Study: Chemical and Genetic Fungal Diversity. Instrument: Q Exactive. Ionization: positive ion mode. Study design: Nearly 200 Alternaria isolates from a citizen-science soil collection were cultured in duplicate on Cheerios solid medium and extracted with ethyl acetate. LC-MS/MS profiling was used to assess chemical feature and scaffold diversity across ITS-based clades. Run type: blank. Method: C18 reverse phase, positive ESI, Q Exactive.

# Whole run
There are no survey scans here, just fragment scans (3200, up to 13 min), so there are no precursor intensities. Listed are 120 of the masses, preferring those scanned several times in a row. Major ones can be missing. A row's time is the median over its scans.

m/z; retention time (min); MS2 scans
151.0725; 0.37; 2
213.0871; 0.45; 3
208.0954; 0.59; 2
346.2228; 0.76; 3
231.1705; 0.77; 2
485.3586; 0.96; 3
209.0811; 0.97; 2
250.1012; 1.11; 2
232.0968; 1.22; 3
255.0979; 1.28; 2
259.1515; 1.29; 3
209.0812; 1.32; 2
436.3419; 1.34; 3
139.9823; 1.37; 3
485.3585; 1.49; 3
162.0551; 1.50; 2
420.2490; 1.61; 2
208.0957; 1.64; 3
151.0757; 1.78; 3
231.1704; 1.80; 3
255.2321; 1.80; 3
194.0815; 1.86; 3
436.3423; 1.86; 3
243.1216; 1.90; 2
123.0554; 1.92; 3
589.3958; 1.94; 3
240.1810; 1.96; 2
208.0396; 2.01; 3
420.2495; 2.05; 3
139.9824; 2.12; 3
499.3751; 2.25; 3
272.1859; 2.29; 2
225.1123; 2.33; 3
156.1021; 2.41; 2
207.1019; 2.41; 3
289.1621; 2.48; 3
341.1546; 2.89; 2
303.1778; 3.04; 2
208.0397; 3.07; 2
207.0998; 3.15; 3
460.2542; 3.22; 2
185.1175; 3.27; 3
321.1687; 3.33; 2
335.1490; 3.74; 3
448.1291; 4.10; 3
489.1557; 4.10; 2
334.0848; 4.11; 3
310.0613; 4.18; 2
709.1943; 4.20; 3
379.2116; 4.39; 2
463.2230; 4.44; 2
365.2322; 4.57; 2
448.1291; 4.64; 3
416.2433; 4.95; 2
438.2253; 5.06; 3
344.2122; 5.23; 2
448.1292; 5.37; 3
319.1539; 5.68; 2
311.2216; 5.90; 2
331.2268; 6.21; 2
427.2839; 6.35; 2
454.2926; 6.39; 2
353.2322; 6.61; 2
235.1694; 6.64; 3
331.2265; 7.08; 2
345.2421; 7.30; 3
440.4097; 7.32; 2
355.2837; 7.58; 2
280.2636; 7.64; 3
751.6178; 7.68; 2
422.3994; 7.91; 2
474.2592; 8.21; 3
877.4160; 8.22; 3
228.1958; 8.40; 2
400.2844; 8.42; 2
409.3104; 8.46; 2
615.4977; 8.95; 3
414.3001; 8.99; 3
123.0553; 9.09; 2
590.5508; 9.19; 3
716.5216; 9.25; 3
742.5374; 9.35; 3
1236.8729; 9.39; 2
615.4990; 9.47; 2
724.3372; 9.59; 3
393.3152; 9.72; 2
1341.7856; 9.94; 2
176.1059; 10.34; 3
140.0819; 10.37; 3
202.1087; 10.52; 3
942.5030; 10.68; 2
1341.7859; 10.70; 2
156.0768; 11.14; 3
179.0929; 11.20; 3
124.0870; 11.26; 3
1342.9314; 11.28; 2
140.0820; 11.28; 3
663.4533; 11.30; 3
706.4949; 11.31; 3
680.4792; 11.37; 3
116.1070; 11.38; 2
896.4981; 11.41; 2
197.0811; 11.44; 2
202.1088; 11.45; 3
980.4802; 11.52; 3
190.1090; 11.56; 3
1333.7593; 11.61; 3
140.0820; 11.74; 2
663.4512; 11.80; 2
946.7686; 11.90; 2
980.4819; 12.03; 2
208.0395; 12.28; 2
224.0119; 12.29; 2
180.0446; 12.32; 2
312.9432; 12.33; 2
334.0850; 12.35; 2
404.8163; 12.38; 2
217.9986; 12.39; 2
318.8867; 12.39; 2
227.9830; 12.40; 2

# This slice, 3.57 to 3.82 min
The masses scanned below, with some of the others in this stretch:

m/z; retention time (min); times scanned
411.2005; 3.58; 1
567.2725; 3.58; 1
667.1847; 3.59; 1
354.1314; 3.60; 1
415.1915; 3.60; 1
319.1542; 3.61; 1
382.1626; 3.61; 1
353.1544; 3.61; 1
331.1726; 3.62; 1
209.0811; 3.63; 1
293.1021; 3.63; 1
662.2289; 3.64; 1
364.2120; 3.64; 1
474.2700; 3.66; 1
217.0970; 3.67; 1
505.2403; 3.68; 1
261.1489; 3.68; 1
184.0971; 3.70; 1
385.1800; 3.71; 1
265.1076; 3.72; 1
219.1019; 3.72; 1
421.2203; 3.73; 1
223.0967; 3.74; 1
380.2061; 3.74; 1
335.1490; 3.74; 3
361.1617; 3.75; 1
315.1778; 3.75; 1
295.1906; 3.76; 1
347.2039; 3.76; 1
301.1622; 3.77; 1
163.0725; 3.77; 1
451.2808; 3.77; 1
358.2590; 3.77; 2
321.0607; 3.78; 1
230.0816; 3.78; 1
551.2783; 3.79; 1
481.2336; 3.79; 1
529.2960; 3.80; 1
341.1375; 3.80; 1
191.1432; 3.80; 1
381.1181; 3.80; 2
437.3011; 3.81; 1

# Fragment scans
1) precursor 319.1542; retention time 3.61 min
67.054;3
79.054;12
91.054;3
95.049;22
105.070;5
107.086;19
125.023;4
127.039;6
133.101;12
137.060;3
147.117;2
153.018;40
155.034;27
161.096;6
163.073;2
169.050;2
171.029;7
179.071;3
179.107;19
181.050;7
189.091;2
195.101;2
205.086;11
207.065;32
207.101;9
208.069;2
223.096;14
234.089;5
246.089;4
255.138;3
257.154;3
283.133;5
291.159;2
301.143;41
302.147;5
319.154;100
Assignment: Ion formula C18H23O5+; adduct and structure open. (p = 1.00).
Peak assignments:
319.154 precursor
301.143 C18H21O4+ loss of H2O
291.159 C17H23O4+ loss of CO
283.133 C18H19O3+ loss of 2 H2O
257.154 C17H21O2+ loss of CH2O3
255.138 C17H19O2+ loss of CH2O2 + H2O
246.089 C14H14O4+•
234.089 C13H14O4+•
223.096 C12H15O4+ loss of C6H8O
207.101 C12H15O3+ loss of C6H8O2
207.065 C11H11O4+ loss of C7H12O
205.086 C12H13O3+ loss of C6H10O2
195.101 C11H15O3+ loss of C7H8O2
189.091 C12H13O2+ loss of C6H10O3
181.050 C9H9O4+ loss of C9H14O
179.107 C11H15O2+ loss of C7H8O3
179.071 C10H11O3+ loss of C8H12O2
171.029 C7H7O5+ loss of C11H16
169.050 C8H9O4+ loss of C10H14O
161.096 C11H13O+ loss of C7H10O4
155.034 C7H7O4+ loss of C11H16O
153.018 C7H5O4+ loss of C11H18O
147.117 C11H15+ loss of C7H8O5
137.060 C8H9O2+ loss of C10H14O3
133.101 C10H13+ loss of C8H10O5
127.039 C6H7O3+ loss of C12H16O2
125.023 C6H5O3+ loss of C12H18O2
107.086 C8H11+
105.070 C8H9+
95.049 C6H7O+
91.054 C7H7+
79.054 C6H7+
67.054 C5H7+

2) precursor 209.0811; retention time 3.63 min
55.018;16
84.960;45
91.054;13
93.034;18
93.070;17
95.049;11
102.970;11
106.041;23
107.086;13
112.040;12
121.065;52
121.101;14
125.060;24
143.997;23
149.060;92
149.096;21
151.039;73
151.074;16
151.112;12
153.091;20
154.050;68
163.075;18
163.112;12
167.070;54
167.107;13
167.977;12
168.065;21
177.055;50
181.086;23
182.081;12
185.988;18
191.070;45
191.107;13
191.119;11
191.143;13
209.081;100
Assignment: Ion formula C11H13O4+; adduct and structure open. (p = 1.00).
Peak assignments:
209.081 precursor
191.070 C11H11O3+ loss of H2O
181.086 C10H13O3+ loss of CO
177.055 C10H9O3+ loss of CH4O
167.070 C9H11O3+ loss of C2H2O
163.075 C10H11O2+ loss of CH2O2
153.091 C9H13O2+ loss of C2O2
151.039 C8H7O3+ loss of C3H6O
149.060 C9H9O2+ loss of C2H4O2
125.060 C7H9O2+ loss of C4H4O2
121.101 C9H13+ loss of C2O4
121.065 C8H9O+ loss of C3H4O3
107.086 C8H11+ loss of C3H2O4
106.041 C7H6O+•
95.049 C6H7O+ loss of C5H6O3
93.070 C7H9+ loss of C4H4O4
93.034 C6H5O+ loss of C5H8O3
91.054 C7H7+ loss of C4H6O4
55.018 C3H3O+ loss of C8H10O3

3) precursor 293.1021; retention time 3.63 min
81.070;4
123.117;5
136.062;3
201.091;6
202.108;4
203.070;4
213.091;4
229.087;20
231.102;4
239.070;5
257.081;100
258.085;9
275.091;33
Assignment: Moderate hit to Altenuene, COc1cc(O)c2c(c1)C1=CC(O)C(O)CC1(C)OC2=O; C15H16O6 as [M+H]+. The formula is firmer than the structure.
Peak assignments:
275.091 C15H15O5+ loss of H2O
257.081 C15H13O4+ loss of 2 H2O
239.070 C15H11O3+ loss of 3 H2O
231.102 C14H15O3+ loss of CH2O3
229.087 C14H13O3+ loss of CH2O2 + H2O
213.091 C14H13O2+ loss of CH4O4
201.091 C13H13O2+ loss of C2H4O4

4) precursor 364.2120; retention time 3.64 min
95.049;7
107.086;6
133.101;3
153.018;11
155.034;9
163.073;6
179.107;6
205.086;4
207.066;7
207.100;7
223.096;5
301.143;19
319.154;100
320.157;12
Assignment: Ion formula C20H30NO5+; adduct and structure open. (p = 0.98).
Peak assignments:
319.154 C18H23O5+ loss of C2H7N
301.143 C18H21O4+
223.096 C12H15O4+ loss of C8H15NO
207.066 C11H11O4+ loss of C9H19NO
205.086 C12H13O3+ loss of C8H17NO2
179.107 C11H15O2+ loss of C9H15NO3
155.034 C7H7O4+
153.018 C7H5O4+
107.086 C8H11+
95.049 C6H7O+

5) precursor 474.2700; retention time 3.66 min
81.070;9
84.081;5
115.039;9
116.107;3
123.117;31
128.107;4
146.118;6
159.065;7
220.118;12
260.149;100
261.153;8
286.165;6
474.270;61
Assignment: Likely formula C23H39NO9 ([M+H]+, ion C23H40NO9+). (p = 0.94). Class: Carboxylic acids and derivatives.
Peak assignments:
474.270 precursor
286.165 C14H24NO5+ loss of C9H16O4
260.149 C12H22NO5+
220.118 C9H18NO5+
159.065 C7H11O4+
146.118 C7H16NO2+
128.107 C7H14NO+
123.117 C9H15+
115.039 C5H7O3+
84.081 C5H10N+
81.070 C6H9+
Structure candidates for C23H39NO9 [M+H]+, most likely first:
0.22 COC(=O)CCC(=O)OCCOCCN1C(C)(C)CC(OC(=O)CCC(=O)OC)CC1(C)C (in silico)
0.78 not listed

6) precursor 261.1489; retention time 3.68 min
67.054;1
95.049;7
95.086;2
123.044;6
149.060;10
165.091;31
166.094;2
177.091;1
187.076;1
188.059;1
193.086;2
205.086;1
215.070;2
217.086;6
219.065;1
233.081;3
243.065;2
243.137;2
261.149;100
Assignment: Ion formula C16H21O3+; adduct and structure open. (p = 0.99).
Peak assignments:
261.149 precursor
243.137 C16H19O2+ loss of H2O
217.086 C13H13O3+ loss of C3H8
205.086 C12H13O3+ loss of C4H8
193.086 C11H13O3+ loss of C5H8
165.091 C10H13O2+ loss of C6H8O
149.060 C9H9O2+ loss of C7H12O
123.044 C7H7O2+ loss of C9H14O
95.086 C7H11+ loss of C9H10O3
95.049 C6H7O+ loss of C10H14O2

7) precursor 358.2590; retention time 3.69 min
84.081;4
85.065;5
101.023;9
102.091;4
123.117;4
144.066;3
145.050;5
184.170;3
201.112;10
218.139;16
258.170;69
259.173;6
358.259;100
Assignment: Likely formula C19H35NO5 ([M+H]+, ion C19H36NO5+). (p = 0.99).
Peak assignments:
358.259 precursor
258.170 C13H24NO4+ loss of C6H12O
218.139 C10H20NO4+ loss of C9H16O
201.112 C10H17O4+ loss of C9H19NO
184.170 C11H22NO+ loss of C8H14O4
145.050 C6H9O4+
123.117 C9H15+
102.091 C5H12NO+
101.023 C4H5O3+
85.065 C5H9O+
84.081 C5H10N+
Structure candidates for C19H35NO5 [M+H]+, most likely first:
0.20 CCCCOC(=O)CCC(=O)OCCN1C(C)(C)CC(O)CC1(C)C (in silico)
0.03 CC(C)COC(=O)CCC(=O)OCCN1C(C)(C)CC(O)CC1(C)C (in silico)
0.77 not listed

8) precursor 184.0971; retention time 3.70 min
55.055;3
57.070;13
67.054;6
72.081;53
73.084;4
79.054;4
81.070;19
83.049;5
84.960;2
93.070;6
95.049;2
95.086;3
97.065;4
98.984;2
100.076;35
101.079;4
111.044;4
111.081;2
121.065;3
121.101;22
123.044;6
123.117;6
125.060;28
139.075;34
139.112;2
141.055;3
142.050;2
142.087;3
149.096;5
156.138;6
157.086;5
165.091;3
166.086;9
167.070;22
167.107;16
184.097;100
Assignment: Likely formula C9H13NO3 ([M+H]+, ion C9H14NO3+). (p = 0.86).
Peak assignments:
184.097 precursor
167.070 C9H11O3+ loss of NH3
166.086 C9H12NO2+ loss of H2O
157.086 C8H13O3+ loss of HCN
142.087 C7H12NO2+ loss of C2H2O
142.050 C6H8NO3+ loss of C3H6
141.055 C7H9O3+ loss of C2H5N
139.075 C8H11O2+ loss of CH3NO
125.060 C7H9O2+ loss of C2H5NO
123.044 C7H7O2+ loss of C2H7NO
121.065 C8H9O+ loss of CH5NO2
111.081 C7H11O+ loss of C2H3NO2
111.044 C6H7O2+ loss of C3H7NO
100.076 C5H10NO+ loss of C4H4O2
97.065 C6H9O+ loss of C3H5NO2
95.086 C7H11+ loss of C2H3NO3
95.049 C6H7O+ loss of C3H7NO2
93.070 C7H9+ loss of C2H5NO3
83.049 C5H7O+ loss of C4H7NO2
81.070 C6H9+ loss of C3H5NO3
79.054 C6H7+ loss of C3H7NO3
72.081 C4H10N+ loss of C5H4O3
67.054 C5H7+ loss of C4H7NO3
57.070 C4H9+ loss of C5H5NO3
55.055 C4H7+ loss of C5H7NO3
Structure candidates for C9H13NO3 [M+H]+, most likely first:
0.25 3-Aipta, CC(=O)C1=C(O)C(C(C)C)NC1=O
0.09 5-ethyl-3-(1-hydroxyethylidene)piperidine-2,4-dione, CCC1CNC(=O)C(=C(C)O)C1=O
0.66 not listed

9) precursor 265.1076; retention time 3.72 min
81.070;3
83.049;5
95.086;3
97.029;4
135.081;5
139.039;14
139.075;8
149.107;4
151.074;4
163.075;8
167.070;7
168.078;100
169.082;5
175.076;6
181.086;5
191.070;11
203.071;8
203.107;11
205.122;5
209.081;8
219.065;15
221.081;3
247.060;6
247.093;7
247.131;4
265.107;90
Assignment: Ion formula C14H17O5+; adduct and structure open. (p = 0.98).
Peak assignments:
265.107 precursor
219.065 C12H11O4+ loss of C2H6O
209.081 C11H13O4+ loss of C3H4O
203.107 C13H15O2+ loss of CH2O3
203.071 C12H11O3+ loss of C2H6O2
191.070 C11H11O3+ loss of C3H6O2
181.086 C10H13O3+ loss of C4H4O2
175.076 C11H11O2+ loss of C3H6O3
168.078 C9H12O3+•
167.070 C9H11O3+ loss of C5H6O2
163.075 C10H11O2+ loss of C4H6O3
139.075 C8H11O2+ loss of C6H6O3
139.039 C7H7O3+ loss of C7H10O2
135.081 C9H11O+ loss of C5H6O4
97.029 C5H5O2+ loss of C9H12O3
83.049 C5H7O+ loss of C9H10O4

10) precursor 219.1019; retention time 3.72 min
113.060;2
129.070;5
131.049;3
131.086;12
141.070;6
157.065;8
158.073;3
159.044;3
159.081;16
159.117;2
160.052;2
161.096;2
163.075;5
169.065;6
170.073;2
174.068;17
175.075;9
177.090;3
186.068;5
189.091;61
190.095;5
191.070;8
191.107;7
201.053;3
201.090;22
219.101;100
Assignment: Ion formula C13H15O3+; adduct and structure open. (p = 1.00).
Peak assignments:
219.101 precursor
191.107 C12H15O2+ loss of CO
191.070 C11H11O3+ loss of C2H4
189.091 C12H13O2+ loss of CH2O
177.090 C11H13O2+ loss of C2H2O
175.075 C11H11O2+ loss of C2H4O
174.068 C11H10O2+•
169.065 C12H9O+
163.075 C10H11O2+ loss of C3H4O
159.081 C11H11O+ loss of C2H4O2
159.044 C10H7O2+ loss of C3H8O
157.065 C11H9O+ loss of C2H6O2
141.070 C11H9+ loss of C2H6O3
131.086 C10H11+ loss of C3H4O3
131.049 C9H7O+ loss of C4H8O2
129.070 C10H9+ loss of C3H6O3

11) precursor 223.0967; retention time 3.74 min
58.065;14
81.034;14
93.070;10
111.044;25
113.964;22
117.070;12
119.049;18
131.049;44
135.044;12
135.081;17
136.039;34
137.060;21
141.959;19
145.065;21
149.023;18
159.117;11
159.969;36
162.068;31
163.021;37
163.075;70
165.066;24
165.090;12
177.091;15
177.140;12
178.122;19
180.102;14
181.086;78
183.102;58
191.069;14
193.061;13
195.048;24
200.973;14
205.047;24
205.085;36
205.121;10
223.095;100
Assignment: Ion formula C12H15O4+; adduct and structure open. (p = 0.99).
Peak assignments:
223.095 precursor
205.085 C12H13O3+ loss of H2O
181.086 C10H13O3+ loss of C2H2O
177.091 C11H13O2+ loss of CH2O2
165.090 C10H13O2+ loss of C2H2O2
163.075 C10H11O2+ loss of C2H4O2
162.068 C10H10O2+•
149.023 C8H5O3+ loss of C4H10O
145.065 C10H9O+ loss of C2H6O3
137.060 C8H9O2+ loss of C4H6O2
135.081 C9H11O+ loss of C3H4O3
135.044 C8H7O2+ loss of C4H8O2
131.049 C9H7O+ loss of C3H8O3
119.049 C8H7O+ loss of C4H8O3
117.070 C9H9+ loss of C3H6O4
111.044 C6H7O2+ loss of C6H8O2
93.070 C7H9+ loss of C5H6O4
81.034 C5H5O+ loss of C7H10O3

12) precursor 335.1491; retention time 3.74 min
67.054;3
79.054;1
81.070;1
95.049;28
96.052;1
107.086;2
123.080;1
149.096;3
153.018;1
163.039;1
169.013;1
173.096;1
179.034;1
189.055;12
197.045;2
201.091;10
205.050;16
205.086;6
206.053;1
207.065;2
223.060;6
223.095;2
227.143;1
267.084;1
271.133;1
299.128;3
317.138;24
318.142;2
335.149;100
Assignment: Ion formula C18H23O6+; adduct and structure open. (p = 0.99).
Peak assignments:
335.149 precursor
317.138 C18H21O5+ loss of H2O
299.128 C18H19O4+ loss of 2 H2O
223.060 C11H11O5+ loss of C7H12O
207.065 C11H11O4+ loss of C7H12O2
205.086 C12H13O3+ loss of C6H10O3
205.050 C11H9O4+ loss of C7H14O2
201.091 C13H13O2+ loss of C5H10O4
197.045 C9H9O5+ loss of C9H14O
189.055 C11H9O3+ loss of C7H14O3
179.034 C9H7O4+ loss of C9H16O2
169.013 C7H5O5+ loss of C11H18O
149.096 C10H13O+ loss of C8H10O5
123.080 C8H11O+
107.086 C8H11+
95.049 C6H7O+
79.054 C6H7+
67.054 C5H7+

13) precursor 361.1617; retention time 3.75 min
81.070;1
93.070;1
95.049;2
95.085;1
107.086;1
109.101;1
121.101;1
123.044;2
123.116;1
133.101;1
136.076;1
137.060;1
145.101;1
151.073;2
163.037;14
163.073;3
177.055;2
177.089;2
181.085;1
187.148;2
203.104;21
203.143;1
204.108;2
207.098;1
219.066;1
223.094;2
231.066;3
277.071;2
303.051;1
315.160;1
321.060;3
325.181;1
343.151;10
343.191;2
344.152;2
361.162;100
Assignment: Likely formula C18H26O6 ([M+Na]+, ion C18H26NaO6+). (p = 0.94).
Peak assignments:
361.162 precursor
343.151 C18H24NaO5+ loss of H2O
223.094 C10H16NaO4+ loss of C8H10O2
219.066 C12H11O4+
203.143 C14H19O+ loss of C4H7NaO5
203.104 C11H16NaO2+ loss of C7H10O4
187.148 C14H19+ loss of C4H7NaO6
177.089 C9H14NaO2+ loss of C9H12O4
177.055 C10H9O3+ loss of C8H17NaO3
163.073 C8H12NaO2+ loss of C10H14O4
163.037 C7H8NaO3+ loss of C11H18O3
151.073 C7H12NaO2+
145.101 C11H13+
133.101 C10H13+
123.116 C9H15+
123.044 C7H7O2+
109.101 C8H13+
107.086 C8H11+
95.085 C7H11+
95.049 C6H7O+
81.070 C6H9+

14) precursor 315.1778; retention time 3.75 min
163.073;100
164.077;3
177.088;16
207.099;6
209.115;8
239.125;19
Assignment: Ion formula C12H23N6O4+; adduct and structure open. This ion alone may not settle the call. (p = 0.94).
Peak assignments:
239.125 C9H15N6O2+ loss of C3H8O2
209.115 C8H13N6O+ loss of C4H10O3
163.073 C6H7N6+

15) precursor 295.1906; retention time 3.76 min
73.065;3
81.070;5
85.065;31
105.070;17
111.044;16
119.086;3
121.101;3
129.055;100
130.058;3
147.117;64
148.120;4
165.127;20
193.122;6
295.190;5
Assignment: Ion formula C17H27O4+; adduct and structure open. (p = 0.99).
Peak assignments:
295.190 precursor
193.122 C12H17O2+ loss of C5H10O2
165.127 C11H17O+ loss of C6H10O3
147.117 C11H15+ loss of C6H12O4
129.055 C6H9O3+ loss of C11H18O
111.044 C6H7O2+ loss of C11H20O2
105.070 C8H9+ loss of C9H18O4
85.065 C5H9O+
81.070 C6H9+

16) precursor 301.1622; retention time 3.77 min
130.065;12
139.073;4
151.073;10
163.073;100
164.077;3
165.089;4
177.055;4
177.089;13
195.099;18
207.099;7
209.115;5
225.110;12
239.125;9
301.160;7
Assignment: Likely formula C11H20N6O4 ([M+H]+, ion C11H21N6O4+). (p = 0.92).
Peak assignments:
301.160 precursor
239.125 C9H15N6O2+ loss of C2H6O2
225.110 C8H13N6O2+ loss of C3H8O2
209.115 C8H13N6O+ loss of C3H8O3
207.099 C8H11N6O+
195.099 C7H11N6O+ loss of C4H10O3
163.073 C6H7N6+
Structure candidates, most likely first:
0.18 COCNc1nc(N(CO)COC)nc(N(CO)COC)n1 as [M+H-H2O]+
0.07 COCNc1nc(NC(C)=O)nc(N(COC)COC)n1 as [M+H]+
0.06 COCN(CO)c1nc(NCO)nc(N(COC)COC)n1 as [M+H-H2O]+
0.04 COCNc1nc(N(C)COC)nc(N(C=O)COC)n1 as [M+H]+
0.65 not listed

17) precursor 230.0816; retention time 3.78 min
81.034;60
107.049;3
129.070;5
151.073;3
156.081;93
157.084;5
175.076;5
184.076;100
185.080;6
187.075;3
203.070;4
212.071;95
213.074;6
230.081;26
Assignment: Best formula C13H11NO3 as [M+H]+; not identified further.
Peak assignments:
230.081 precursor
212.071 C13H10NO2+ loss of H2O
203.070 C12H11O3+ loss of HCN
184.076 C12H10NO+ loss of CH2O2
175.076 C11H11O2+ loss of C2HNO
156.081 C11H10N+ loss of C2H2O3
129.070 C10H9+ loss of C3H3NO3
81.034 C5H5O+ loss of C8H7NO2

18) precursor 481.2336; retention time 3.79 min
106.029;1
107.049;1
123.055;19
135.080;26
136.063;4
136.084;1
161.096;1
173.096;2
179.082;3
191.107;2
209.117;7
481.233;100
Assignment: Ion formula C27H33N2O6+; adduct and structure open. (p = 0.94). Class: Benzene and substituted derivatives.
Peak assignments:
481.233 precursor
209.117 C12H17O3+
191.107 C12H15O2+
179.082 C9H11N2O2+
173.096 C12H13O+
136.063 C7H8N2O+•
135.080 C9H11O+
123.055 C6H7N2O+
107.049 C7H7O+

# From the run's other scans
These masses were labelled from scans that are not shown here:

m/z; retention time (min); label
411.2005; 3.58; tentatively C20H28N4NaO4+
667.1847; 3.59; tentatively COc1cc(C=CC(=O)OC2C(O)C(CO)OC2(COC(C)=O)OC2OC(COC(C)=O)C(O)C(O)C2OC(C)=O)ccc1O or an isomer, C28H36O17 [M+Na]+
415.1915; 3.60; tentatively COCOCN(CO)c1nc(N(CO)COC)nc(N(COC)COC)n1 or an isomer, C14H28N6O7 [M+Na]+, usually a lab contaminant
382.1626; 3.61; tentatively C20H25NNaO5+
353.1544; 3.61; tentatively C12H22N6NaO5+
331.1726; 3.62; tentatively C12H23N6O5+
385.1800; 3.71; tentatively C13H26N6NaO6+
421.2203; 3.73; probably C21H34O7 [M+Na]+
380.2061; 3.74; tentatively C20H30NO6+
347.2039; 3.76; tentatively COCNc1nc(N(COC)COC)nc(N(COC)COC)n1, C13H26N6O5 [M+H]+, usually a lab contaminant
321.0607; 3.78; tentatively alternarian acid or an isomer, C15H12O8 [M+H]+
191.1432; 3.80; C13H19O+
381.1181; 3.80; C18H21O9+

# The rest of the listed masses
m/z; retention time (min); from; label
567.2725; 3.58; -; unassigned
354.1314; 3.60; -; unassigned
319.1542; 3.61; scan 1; C18H23O5+
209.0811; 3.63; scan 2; C11H13O4+
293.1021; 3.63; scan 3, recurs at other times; tentatively Altenuene or an isomer, C15H16O6 [M+H]+ (perhaps background, or a peak's tail)
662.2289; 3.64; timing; probably [M+NH4]+ of the molecule that gives 667.1847 (C28H36O17)
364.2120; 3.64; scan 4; C20H30NO5+
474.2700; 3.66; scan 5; probably C23H39NO9 [M+H]+
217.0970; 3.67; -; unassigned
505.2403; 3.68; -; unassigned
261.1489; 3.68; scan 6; C16H21O3+
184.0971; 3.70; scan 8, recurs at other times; probably C9H13NO3 [M+H]+ (perhaps background, or a peak's tail)
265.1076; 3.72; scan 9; C14H17O5+
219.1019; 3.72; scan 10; C13H15O3+
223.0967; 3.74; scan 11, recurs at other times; C12H15O4+ (perhaps background, or a peak's tail)
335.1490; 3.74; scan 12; C18H23O6+
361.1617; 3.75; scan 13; probably C18H26O6 [M+Na]+
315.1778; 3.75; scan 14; probably C12H23N6O4+
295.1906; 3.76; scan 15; C17H27O4+
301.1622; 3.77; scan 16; probably C11H20N6O4 [M+H]+
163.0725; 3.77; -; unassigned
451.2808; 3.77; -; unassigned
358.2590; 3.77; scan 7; probably C19H35NO5 [M+H]+
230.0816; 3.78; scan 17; probably C13H11NO3 [M+H]+
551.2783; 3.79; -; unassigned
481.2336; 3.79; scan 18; C27H33N2O6+
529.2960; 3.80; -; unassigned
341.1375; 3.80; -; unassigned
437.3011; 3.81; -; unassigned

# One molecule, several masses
- At 3.59 min, 2 masses probably come from one molecule, tentatively COc1cc(C=CC(=O)OC2C(O)C(CO)OC2(COC(C)=O)OC2OC(COC(C)=O)C(O)C(O)C2OC(C)=O)ccc1O or an isomer (C28H36O17): 667.1847 [M+Na]+ and 662.2289 [M+NH4]+.